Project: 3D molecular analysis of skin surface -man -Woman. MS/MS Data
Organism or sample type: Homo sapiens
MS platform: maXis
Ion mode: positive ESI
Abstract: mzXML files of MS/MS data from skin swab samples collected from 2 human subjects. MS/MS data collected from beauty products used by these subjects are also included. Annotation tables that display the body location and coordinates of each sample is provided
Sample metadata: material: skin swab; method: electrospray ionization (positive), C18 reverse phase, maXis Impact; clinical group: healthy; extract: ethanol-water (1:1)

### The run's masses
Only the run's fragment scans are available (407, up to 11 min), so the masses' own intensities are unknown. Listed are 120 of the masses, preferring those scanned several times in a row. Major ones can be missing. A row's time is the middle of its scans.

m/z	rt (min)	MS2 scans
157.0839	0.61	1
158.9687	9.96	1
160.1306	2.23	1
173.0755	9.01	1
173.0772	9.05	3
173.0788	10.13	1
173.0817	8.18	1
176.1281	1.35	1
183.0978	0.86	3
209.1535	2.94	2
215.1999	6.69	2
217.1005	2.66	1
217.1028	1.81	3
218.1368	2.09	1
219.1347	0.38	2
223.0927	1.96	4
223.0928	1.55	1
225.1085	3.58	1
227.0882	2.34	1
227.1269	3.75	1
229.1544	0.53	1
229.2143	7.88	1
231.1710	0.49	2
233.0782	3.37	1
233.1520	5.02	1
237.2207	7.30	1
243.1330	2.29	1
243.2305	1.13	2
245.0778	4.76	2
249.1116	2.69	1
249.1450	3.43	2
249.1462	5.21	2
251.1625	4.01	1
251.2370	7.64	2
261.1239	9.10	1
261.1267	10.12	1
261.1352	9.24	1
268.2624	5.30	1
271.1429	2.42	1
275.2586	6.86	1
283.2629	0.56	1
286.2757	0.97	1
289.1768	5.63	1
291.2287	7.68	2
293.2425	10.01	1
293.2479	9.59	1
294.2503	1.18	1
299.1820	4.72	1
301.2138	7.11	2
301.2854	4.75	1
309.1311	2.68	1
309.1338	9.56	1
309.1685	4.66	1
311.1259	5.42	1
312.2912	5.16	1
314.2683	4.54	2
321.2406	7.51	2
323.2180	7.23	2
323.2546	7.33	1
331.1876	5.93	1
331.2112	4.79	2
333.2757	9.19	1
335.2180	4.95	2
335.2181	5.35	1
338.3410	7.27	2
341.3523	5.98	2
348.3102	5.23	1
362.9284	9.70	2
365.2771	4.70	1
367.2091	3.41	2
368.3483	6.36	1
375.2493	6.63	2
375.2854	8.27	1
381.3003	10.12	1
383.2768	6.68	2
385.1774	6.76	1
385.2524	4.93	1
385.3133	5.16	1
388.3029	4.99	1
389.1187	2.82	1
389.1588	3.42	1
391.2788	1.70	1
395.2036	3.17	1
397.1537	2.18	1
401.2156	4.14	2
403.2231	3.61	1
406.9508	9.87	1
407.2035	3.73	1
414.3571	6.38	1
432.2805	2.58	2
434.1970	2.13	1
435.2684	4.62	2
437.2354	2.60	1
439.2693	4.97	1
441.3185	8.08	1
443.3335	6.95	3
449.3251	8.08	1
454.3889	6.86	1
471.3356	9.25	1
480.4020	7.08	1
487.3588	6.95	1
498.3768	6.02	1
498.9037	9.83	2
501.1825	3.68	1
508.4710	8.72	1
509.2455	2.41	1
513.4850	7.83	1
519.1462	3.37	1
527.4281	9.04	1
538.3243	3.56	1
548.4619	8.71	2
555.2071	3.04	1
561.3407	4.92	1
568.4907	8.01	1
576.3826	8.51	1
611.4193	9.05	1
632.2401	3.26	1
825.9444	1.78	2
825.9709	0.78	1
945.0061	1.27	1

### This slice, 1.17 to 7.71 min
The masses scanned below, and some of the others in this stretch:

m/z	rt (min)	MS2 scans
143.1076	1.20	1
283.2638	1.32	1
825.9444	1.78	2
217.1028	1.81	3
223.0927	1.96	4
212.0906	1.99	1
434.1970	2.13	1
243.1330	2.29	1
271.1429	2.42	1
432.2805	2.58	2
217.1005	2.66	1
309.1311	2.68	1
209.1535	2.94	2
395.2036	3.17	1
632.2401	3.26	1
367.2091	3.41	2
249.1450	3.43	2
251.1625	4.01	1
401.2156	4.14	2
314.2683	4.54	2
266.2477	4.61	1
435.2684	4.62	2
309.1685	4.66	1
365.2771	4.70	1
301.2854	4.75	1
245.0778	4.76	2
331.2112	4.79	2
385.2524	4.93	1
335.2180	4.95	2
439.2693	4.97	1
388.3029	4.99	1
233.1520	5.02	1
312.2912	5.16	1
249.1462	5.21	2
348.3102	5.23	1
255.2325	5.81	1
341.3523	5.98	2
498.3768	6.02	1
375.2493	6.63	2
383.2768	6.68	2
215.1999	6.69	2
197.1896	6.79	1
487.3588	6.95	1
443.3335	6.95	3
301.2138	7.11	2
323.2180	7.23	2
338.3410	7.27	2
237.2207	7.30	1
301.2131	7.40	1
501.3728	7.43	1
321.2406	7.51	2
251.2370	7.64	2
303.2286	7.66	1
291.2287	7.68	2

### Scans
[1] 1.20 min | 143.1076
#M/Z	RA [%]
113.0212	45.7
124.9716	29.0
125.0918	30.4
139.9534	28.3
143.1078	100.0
Tentative composition C8H15O2+. Much of the strong signal is not assigned to this ion.

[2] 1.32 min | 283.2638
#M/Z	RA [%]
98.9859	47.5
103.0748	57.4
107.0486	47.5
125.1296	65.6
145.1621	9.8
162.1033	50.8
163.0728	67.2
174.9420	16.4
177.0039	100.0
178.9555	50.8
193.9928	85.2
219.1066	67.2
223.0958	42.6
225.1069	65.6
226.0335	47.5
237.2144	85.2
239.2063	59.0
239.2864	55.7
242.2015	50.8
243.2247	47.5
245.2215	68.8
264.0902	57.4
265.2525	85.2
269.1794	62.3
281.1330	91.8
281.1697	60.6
Tentative composition C18H35O2+. Much of the strong signal is not assigned to this ion.

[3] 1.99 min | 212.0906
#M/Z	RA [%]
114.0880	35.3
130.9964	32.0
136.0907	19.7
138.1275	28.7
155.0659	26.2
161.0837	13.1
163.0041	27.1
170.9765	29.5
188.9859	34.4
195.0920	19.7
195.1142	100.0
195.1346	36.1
Tentative composition C8H15NNaO4+. Another ion of the same compound would help confirm this. Much of the strong signal is not assigned to this ion.

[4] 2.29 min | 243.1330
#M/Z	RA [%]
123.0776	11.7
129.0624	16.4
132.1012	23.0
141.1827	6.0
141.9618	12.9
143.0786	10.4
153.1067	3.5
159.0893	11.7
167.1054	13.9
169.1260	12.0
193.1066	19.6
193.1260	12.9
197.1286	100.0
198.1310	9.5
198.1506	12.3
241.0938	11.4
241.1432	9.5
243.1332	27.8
Ion C11H19N2O4+, likely [M+H]+ of C11H18N2O4; structure open. Estimated probability 0.72.
Possible structures for C11H18N2O4 [M+H]+ (probability):
  Pyroglutamylleucine, CC(C)CC(NC(=O)C1CCC(=O)N1)C(=O)O, p=0.36
  PyroglutamylIsoleucine, CCC(C)C(NC(=O)C1CCC(=O)N1)C(=O)O, p=0.16
  none of these, p=0.48
Assigned peaks:
  123.0776 C3H11N2O3+
  132.1012 C6H14NO2+
  167.1054 C10H15O2+ (CH4N2O2 lost)
  197.1286 C10H17N2O2+ (CH2O2 lost)
  243.1332 precursor

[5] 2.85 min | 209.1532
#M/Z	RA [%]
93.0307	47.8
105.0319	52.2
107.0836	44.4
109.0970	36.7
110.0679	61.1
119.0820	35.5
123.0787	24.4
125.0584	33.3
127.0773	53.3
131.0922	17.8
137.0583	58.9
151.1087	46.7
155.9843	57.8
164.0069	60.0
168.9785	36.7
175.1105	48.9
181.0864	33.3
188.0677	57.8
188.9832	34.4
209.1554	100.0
Tentative composition C13H21O2+. This spectrum alone may not be enough to confirm it. Much of the strong signal is not assigned to this ion.

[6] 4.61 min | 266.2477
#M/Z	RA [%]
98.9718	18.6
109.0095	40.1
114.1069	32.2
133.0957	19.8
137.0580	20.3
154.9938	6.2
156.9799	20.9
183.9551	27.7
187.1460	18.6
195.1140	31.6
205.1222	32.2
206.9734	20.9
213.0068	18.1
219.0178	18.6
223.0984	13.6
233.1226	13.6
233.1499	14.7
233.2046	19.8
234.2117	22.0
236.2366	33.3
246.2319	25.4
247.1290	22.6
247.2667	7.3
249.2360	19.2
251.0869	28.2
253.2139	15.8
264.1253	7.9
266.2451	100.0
Tentative composition C17H32NO+. Another ion of the same compound would help confirm this. Much of the strong signal is not assigned to this ion.

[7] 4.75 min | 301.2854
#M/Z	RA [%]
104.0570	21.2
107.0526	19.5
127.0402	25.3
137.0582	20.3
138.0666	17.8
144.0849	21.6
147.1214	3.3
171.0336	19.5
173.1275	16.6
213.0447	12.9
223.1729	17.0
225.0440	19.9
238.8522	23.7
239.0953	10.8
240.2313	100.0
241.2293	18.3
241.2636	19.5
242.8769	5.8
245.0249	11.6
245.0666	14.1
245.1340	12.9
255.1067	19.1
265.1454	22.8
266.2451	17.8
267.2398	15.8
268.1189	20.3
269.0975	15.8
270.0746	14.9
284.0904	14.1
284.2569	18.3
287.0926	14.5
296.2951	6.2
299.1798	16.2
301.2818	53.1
Tentative composition C17H37N2O2+. Much of the strong signal is not assigned to this ion.

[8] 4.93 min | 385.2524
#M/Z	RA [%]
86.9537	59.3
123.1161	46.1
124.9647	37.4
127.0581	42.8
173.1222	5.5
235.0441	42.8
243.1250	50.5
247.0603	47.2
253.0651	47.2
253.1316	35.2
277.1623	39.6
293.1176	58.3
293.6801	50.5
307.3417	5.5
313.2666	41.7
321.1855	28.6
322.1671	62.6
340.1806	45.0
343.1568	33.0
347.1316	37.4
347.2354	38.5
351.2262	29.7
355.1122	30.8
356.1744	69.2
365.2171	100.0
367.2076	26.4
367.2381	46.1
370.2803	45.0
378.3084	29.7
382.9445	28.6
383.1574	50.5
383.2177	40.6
Tentative composition C20H37N2O3S+. Much of the strong signal is not assigned to this ion.

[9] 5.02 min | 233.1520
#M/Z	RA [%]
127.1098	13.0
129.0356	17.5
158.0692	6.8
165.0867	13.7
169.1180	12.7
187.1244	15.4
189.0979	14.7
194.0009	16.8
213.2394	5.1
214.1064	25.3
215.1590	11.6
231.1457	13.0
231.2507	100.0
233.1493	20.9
Tentative composition C13H22NaO2+. Another ion of the same compound would help confirm this. Much of the strong signal is not assigned to this ion.

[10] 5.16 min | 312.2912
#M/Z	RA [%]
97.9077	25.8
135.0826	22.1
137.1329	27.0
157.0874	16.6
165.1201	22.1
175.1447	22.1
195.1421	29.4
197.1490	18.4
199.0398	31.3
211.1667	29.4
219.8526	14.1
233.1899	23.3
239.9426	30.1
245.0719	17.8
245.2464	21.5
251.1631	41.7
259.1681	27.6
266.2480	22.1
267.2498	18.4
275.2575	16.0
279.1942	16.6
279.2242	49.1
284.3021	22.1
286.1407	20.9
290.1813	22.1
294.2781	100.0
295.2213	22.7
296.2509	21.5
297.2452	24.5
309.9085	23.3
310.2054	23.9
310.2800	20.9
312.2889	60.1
Tentative composition C19H38NO2+. Much of the strong signal is not assigned to this ion.

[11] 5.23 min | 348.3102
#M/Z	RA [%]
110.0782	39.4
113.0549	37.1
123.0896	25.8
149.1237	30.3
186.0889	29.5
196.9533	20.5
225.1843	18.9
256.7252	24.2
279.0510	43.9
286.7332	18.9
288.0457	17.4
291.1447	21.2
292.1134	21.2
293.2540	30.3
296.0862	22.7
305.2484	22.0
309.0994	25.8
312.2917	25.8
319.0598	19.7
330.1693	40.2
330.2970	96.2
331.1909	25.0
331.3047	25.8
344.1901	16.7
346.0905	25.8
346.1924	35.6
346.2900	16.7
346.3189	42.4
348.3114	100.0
Tentative composition C19H42NO4+. Another ion of the same compound would help confirm this. Much of the strong signal is not assigned to this ion.

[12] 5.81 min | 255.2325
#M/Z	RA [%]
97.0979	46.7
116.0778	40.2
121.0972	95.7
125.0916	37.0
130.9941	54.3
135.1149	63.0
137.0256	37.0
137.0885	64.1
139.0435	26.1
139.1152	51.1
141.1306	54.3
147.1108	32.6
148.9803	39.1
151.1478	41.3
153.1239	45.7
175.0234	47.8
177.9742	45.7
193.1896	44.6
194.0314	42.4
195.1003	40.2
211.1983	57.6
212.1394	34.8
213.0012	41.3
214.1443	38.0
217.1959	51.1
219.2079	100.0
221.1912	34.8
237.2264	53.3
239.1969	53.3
Tentative composition C16H31O2+. Much of the strong signal is not assigned to this ion.

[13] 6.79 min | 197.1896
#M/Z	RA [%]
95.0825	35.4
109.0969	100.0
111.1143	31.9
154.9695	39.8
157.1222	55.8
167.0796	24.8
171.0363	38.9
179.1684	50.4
Tentative composition C13H25O+. A better scan would help confirm this. Much of the strong signal is not assigned to this ion.

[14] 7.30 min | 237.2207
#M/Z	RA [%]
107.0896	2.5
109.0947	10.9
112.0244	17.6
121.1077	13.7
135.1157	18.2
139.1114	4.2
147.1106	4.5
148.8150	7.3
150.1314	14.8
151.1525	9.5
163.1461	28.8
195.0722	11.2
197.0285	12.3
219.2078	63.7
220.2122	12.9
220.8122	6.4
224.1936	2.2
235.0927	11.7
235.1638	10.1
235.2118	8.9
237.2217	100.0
Tentative composition C16H29O+. A better scan would help confirm this.

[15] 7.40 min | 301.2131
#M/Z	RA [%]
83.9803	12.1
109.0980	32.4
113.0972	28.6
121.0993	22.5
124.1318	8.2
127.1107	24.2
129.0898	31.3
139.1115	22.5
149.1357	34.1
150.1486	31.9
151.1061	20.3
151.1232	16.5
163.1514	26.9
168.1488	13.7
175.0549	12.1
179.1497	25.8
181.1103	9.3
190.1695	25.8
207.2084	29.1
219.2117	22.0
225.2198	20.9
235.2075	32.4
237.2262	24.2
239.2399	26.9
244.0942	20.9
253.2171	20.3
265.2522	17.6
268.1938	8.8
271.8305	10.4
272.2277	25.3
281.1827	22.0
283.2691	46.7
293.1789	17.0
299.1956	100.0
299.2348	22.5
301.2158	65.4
Tentative composition C18H30NaO2+. Another ion of the same compound would help confirm this.

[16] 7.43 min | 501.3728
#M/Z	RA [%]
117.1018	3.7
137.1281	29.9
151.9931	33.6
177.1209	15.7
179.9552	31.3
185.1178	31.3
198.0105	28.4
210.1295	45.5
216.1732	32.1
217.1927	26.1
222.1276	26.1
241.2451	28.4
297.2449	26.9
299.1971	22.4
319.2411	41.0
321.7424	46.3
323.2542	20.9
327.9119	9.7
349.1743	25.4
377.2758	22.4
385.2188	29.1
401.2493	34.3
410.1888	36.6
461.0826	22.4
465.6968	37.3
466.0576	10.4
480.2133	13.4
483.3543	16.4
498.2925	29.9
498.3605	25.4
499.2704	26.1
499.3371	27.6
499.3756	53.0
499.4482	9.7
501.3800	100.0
Tentative composition C26H54NaO7+. Another ion of the same compound would help confirm this. Much of the strong signal is not assigned to this ion.

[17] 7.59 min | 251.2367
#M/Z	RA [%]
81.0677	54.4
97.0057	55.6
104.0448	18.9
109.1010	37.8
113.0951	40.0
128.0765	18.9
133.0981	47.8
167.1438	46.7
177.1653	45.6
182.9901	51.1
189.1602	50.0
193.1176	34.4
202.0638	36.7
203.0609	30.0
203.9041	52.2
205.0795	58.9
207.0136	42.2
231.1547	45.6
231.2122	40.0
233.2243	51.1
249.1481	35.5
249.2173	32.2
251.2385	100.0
Ion formula C17H31O+; adduct and structure open. A better scan would help confirm this. Much of the strong signal is not assigned to this ion.

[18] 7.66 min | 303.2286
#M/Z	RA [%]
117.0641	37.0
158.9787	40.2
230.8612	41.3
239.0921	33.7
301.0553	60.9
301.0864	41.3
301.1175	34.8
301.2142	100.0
Tentative composition C18H32NaO2+. Another ion of the same compound would help confirm this. Much of the strong signal is not assigned to this ion.

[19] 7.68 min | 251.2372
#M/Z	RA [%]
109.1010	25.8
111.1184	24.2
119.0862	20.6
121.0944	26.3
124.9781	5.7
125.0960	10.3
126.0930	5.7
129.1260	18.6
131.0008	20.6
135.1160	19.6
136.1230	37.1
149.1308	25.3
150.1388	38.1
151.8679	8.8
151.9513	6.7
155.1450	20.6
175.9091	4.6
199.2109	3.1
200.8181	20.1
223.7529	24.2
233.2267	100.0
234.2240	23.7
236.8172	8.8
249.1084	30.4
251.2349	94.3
Ion formula C17H31O+; adduct and structure open. Estimated probability 0.94.
Assigned peaks:
  109.1010 C8H13+
  111.1184 C8H15+
  119.0862 C9H11+
  125.0960 C8H13O+
  129.1260 C8H17O+
  135.1160 C10H15+
  233.2267 C17H29+ (H2O lost)
  251.2349 precursor

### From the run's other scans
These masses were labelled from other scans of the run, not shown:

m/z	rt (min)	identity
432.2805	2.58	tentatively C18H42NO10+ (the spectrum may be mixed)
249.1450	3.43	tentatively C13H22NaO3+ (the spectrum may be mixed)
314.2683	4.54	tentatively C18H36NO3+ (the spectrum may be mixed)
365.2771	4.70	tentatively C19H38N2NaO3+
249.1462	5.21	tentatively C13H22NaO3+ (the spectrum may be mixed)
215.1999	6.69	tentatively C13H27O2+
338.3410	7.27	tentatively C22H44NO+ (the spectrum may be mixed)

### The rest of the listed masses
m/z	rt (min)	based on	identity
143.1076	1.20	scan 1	tentatively C8H15O2+ (the spectrum may be mixed)
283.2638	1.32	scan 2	tentatively C18H35O2+ (the spectrum may be mixed)
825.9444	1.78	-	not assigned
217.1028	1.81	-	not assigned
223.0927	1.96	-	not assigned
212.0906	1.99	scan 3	tentatively C8H15NNaO4+ (the spectrum may be mixed)
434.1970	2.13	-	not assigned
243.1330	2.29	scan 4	probably C11H18N2O4 [M+H]+
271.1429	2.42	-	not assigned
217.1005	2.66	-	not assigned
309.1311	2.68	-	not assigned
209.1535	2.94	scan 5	tentatively C13H21O2+ (the spectrum may be mixed)
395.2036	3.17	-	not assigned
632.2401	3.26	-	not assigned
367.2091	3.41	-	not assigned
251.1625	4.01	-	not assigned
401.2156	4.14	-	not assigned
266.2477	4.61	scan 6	tentatively C17H32NO+ (the spectrum may be mixed)
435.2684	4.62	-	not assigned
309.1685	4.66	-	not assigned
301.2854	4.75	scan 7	tentatively C17H37N2O2+ (the spectrum may be mixed)
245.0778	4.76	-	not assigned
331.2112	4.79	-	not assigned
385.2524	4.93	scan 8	tentatively C20H37N2O3S+ (the spectrum may be mixed)
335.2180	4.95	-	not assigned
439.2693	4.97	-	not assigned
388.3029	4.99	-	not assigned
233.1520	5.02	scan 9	tentatively C13H22NaO2+ (the spectrum may be mixed)
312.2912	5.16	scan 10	tentatively C19H38NO2+ (the spectrum may be mixed)
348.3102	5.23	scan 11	tentatively C19H42NO4+ (the spectrum may be mixed)
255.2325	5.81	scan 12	tentatively C16H31O2+ (the spectrum may be mixed)
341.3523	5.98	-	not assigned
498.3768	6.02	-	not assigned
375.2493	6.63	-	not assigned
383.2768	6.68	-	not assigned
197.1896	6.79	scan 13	tentatively C13H25O+ (the spectrum may be mixed)
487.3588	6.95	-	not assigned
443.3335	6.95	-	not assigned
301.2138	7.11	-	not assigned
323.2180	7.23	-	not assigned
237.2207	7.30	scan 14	tentatively C16H29O+
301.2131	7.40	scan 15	tentatively C18H30NaO2+
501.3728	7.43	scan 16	tentatively C26H54NaO7+ (the spectrum may be mixed)
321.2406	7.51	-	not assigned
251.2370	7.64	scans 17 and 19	probably C17H31O+ (the spectrum may be mixed)
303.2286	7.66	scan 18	tentatively C18H32NaO2+ (the spectrum may be mixed)
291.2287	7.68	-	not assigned